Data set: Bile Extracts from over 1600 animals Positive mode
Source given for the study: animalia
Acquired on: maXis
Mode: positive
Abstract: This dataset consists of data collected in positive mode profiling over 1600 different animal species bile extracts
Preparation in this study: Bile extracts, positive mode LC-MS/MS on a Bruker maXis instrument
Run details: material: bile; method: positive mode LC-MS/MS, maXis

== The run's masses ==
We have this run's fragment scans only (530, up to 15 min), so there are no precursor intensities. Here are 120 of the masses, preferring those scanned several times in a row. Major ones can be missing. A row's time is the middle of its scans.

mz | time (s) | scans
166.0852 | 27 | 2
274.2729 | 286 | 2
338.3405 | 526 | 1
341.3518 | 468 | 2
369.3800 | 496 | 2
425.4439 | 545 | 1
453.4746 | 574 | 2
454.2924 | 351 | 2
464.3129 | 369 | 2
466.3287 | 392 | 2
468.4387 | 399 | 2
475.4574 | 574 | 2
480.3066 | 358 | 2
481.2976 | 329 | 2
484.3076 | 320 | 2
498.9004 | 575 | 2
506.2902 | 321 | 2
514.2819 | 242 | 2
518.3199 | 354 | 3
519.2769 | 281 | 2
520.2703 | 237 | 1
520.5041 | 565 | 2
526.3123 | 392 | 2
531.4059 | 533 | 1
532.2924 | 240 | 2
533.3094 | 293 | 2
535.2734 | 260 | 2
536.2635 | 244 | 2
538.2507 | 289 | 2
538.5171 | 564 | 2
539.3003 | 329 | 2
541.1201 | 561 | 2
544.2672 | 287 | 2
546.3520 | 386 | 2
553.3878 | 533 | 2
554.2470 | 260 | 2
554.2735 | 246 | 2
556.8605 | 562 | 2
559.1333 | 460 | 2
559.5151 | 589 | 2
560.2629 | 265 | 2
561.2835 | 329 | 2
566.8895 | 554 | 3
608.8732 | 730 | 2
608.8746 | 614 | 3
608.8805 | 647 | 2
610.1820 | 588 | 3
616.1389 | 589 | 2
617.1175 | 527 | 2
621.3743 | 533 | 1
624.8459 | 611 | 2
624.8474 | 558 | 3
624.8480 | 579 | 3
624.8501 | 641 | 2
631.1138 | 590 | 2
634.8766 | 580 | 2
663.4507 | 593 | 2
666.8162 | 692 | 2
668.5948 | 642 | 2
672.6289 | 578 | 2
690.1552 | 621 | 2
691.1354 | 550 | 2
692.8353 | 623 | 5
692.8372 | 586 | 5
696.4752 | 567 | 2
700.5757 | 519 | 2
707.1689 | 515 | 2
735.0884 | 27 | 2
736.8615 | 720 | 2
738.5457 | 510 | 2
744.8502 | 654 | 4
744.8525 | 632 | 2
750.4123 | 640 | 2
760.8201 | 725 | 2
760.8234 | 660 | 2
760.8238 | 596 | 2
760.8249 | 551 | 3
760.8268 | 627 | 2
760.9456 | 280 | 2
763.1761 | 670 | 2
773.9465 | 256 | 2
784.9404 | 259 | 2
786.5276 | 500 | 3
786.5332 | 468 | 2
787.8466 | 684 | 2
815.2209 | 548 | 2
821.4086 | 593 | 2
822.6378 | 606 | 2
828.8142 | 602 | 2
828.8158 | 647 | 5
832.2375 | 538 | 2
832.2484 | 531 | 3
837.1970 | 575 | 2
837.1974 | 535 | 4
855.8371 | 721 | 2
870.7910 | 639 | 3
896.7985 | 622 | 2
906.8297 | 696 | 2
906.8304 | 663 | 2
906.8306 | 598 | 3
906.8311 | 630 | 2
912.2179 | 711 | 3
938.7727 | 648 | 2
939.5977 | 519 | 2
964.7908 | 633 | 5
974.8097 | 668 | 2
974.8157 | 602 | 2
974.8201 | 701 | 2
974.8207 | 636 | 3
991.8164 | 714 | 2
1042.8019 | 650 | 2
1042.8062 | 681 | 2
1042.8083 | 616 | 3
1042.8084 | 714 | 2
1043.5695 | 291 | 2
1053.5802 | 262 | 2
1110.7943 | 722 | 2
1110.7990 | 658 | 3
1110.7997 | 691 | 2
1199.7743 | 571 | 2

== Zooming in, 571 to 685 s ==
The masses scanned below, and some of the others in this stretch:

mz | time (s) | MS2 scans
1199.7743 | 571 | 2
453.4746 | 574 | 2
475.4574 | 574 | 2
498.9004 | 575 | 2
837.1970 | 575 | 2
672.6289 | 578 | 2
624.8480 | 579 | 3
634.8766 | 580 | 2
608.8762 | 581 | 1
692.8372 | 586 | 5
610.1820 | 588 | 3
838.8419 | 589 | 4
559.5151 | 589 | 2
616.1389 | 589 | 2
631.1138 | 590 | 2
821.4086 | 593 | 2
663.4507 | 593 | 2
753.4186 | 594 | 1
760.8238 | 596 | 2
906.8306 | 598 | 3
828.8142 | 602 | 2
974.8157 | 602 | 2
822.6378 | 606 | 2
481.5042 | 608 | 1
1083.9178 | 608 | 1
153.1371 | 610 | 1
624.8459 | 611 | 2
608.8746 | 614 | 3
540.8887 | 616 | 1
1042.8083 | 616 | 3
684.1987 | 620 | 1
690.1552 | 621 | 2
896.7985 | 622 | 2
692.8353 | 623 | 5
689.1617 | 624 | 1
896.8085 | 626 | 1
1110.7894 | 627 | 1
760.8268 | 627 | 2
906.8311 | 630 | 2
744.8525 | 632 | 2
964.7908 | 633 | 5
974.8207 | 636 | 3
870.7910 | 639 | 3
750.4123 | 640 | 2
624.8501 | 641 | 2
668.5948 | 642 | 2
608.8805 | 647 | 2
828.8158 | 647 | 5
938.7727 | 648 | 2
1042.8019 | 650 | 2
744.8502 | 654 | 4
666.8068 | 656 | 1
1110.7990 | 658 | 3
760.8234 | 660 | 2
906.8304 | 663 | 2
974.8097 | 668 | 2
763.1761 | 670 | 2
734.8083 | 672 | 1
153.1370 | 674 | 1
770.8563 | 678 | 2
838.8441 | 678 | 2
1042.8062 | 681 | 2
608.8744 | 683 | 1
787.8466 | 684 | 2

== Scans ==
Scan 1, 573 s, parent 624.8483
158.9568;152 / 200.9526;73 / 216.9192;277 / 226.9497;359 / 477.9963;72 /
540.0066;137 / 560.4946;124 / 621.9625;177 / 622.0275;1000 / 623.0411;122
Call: Likely inorganic or metal-containing ion. A better scan would help confirm this.

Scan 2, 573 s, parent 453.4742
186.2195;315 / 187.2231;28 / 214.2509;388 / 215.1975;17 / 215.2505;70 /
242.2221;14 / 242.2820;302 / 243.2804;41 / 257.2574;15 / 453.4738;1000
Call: [M+H]+ of C29H60N2O; probably 1-dodecyl-3-hexadecylurea, CCCCCCCCCCCCCCCCNC(=O)NCCCCCCCCCCCC or a near isomer. Class: Organic carbonic acids and derivatives.
Fragment ions:
  186.2195 = C12H28N+
  214.2509 = C14H32N+
  242.2820 = C16H36N+
  243.2804 = C15H35N2+
  453.4738 = C29H61N2O+ (precursor)

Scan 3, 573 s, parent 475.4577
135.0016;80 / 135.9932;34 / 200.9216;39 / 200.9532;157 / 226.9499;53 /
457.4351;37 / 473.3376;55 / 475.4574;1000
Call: Elutes with scan 2, and together they fit one molecule, C29H60N2O, as [M+H]+ there and [M+Na]+ here. That would make the ion C29H60N2NaO+.

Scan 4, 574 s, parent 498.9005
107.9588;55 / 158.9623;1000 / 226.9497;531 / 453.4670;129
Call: Likely salt cluster ion. A better scan would help confirm this.

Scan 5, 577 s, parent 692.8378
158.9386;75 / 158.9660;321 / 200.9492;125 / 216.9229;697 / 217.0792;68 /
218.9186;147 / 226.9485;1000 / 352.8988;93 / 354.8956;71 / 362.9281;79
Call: Likely inorganic or metal-containing ion.

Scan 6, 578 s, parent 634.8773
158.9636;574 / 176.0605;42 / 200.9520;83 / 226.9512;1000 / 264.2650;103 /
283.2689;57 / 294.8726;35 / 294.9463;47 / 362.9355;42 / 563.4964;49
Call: Likely salt cluster ion. A better scan would help confirm this.

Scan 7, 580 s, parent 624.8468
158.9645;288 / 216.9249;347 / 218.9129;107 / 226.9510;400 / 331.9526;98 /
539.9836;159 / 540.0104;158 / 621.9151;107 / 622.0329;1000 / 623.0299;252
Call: Likely inorganic or metal-containing ion. A better scan would help confirm this.

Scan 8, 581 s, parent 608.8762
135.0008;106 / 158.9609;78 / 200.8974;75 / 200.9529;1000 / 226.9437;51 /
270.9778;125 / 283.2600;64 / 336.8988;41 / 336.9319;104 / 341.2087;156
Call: Likely inorganic or metal-containing ion.

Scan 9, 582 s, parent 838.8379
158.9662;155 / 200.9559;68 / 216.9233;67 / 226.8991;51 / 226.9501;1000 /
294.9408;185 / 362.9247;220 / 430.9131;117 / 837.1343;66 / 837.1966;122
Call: Likely salt cluster ion.

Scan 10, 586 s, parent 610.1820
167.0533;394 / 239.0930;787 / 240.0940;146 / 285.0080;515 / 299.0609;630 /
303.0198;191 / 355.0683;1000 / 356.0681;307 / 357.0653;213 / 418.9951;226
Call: Likely siloxane background ion. A better scan would help confirm this.

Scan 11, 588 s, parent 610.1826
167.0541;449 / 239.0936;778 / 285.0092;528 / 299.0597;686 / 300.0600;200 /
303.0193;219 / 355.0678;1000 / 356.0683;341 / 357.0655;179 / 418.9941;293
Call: Likely siloxane background ion.

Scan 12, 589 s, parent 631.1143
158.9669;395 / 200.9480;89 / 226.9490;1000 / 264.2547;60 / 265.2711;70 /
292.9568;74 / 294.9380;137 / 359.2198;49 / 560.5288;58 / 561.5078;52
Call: Likely inorganic or metal-containing ion.

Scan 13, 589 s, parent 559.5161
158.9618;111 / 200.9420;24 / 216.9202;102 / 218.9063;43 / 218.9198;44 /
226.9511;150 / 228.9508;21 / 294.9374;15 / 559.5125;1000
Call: Likely inorganic or metal-containing ion.

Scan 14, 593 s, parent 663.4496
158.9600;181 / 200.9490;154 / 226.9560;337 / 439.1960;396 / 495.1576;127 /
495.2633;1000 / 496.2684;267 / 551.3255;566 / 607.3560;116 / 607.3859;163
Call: Likely formula C42H63O4P ([M+H]+, ion C42H64O4P+). Much of the strong signal is not assigned to this ion.

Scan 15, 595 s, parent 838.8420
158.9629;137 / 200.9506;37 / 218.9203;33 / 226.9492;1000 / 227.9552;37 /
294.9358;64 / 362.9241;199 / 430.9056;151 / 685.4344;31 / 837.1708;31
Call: Likely salt cluster ion.

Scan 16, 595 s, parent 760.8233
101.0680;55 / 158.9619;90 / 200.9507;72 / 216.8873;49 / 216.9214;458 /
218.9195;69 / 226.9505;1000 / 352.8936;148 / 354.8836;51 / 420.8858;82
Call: Likely salt cluster ion: C10H10O20ClNa12+.

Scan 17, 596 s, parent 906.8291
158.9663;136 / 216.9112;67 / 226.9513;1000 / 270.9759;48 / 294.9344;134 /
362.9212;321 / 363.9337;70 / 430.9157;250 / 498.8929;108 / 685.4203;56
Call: Likely salt cluster ion.

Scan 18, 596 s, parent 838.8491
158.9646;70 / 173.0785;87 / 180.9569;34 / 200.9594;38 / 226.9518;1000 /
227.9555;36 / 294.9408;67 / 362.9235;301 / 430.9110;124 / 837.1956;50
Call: Likely salt cluster ion: C12H8O20F6Na11+.

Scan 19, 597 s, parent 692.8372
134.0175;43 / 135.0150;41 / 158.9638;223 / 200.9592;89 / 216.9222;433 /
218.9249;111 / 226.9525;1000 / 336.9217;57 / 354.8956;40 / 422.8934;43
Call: Likely inorganic or metal-containing ion.

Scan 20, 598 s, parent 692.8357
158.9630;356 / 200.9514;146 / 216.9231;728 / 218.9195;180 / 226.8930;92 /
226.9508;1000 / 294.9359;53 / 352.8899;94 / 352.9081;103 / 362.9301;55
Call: Likely inorganic or metal-containing ion.

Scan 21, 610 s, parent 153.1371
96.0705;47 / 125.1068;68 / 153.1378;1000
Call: Composition C9H17N2+; not identified further. Class: Azoles.
Fragment ions:
  125.1068 = C7H13N2+
  153.1378 = C9H17N2+ (precursor)

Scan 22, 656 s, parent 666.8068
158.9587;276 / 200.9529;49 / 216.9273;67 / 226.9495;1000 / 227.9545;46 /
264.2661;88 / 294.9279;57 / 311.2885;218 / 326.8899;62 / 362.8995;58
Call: Likely inorganic or metal-containing ion.

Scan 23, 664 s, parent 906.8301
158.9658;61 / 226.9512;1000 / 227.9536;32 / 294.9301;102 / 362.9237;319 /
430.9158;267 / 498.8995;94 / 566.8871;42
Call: Likely salt cluster ion.

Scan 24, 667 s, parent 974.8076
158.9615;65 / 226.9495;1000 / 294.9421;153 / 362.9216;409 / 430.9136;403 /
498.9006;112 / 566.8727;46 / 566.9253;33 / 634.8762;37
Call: Best ion formula, uncertain: C63H108NO6+. A better scan would help confirm this. Much of the strong signal is not assigned to this ion.

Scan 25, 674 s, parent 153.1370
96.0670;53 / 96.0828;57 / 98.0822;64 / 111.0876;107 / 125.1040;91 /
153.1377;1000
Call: Best ion formula, uncertain: C9H17N2+. A better scan would help confirm this.

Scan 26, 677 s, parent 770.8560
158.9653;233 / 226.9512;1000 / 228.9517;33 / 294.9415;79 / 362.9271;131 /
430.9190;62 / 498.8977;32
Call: Likely salt cluster ion.

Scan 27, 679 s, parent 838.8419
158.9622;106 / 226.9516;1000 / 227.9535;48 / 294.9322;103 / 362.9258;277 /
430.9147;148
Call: Likely salt cluster ion.

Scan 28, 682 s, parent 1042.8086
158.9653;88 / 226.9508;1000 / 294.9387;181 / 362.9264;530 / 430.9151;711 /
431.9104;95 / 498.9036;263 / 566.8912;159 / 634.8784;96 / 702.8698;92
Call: Likely salt cluster ion: C15H11O26F6Na14+.

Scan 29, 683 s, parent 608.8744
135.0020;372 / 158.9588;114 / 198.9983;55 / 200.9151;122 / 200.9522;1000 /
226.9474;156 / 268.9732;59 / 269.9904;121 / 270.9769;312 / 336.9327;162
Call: Likely inorganic or metal-containing ion.

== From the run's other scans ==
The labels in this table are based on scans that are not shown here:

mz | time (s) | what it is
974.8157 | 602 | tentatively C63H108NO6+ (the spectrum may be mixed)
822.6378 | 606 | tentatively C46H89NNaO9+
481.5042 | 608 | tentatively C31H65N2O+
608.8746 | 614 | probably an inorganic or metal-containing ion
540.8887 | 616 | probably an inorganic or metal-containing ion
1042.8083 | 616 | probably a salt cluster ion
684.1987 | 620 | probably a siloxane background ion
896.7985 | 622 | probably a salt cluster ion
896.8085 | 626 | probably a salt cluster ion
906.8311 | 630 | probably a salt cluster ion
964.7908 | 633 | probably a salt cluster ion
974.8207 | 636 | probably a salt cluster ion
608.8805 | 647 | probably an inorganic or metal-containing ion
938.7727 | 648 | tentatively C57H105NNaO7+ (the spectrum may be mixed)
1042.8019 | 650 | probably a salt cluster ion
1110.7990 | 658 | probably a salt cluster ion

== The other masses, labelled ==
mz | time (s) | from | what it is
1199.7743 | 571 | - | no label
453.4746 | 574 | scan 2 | likely 1-dodecyl-3-hexadecylurea or an isomer, C29H60N2O [M+H]+, usually a lab contaminant
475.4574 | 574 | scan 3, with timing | probably [M+Na]+ of the molecule that gives 453.4746 (likely 1-dodecyl-3-hexadecylurea or an isomer), usually a lab contaminant
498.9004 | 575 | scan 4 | probably a salt cluster ion
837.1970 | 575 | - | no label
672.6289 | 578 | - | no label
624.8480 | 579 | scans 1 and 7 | probably an inorganic or metal-containing ion
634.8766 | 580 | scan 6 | probably a salt cluster ion
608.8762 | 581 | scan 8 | probably an inorganic or metal-containing ion
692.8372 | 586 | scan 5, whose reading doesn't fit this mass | no label
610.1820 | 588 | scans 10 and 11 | probably a siloxane background ion
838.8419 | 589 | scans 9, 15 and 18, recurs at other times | probably a salt cluster ion (perhaps background, or a peak's tail)
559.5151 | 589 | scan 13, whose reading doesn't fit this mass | no label
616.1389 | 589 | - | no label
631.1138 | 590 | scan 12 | probably an inorganic or metal-containing ion
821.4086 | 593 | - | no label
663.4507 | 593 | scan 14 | probably C42H63O4P [M+H]+ (the spectrum may be mixed)
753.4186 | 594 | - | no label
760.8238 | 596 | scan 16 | probably a salt cluster ion
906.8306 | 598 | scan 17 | probably a salt cluster ion
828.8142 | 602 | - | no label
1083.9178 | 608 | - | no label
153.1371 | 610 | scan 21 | C9H17N2+
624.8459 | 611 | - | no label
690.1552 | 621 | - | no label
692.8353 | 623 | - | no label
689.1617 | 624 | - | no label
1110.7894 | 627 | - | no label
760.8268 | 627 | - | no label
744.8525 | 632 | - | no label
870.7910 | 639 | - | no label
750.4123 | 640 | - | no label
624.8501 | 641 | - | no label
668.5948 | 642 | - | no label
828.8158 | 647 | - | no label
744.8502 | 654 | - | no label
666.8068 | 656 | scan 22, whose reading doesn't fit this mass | no label
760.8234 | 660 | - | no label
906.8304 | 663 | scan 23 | probably a salt cluster ion
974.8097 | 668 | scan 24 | tentatively C63H108NO6+ (the spectrum may be mixed)
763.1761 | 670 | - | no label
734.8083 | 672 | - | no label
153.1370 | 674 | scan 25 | tentatively C9H17N2+
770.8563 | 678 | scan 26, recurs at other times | probably a salt cluster ion (perhaps background, or a peak's tail)
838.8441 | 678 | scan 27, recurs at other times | probably a salt cluster ion (perhaps background, or a peak's tail)
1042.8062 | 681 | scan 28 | probably a salt cluster ion
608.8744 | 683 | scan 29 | probably an inorganic or metal-containing ion
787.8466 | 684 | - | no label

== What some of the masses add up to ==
- At 574 s, 2 masses probably come from one molecule, likely 1-dodecyl-3-hexadecylurea or an isomer (C29H60N2O), usually a lab contaminant: 453.4746 [M+H]+ and 475.4574 [M+Na]+.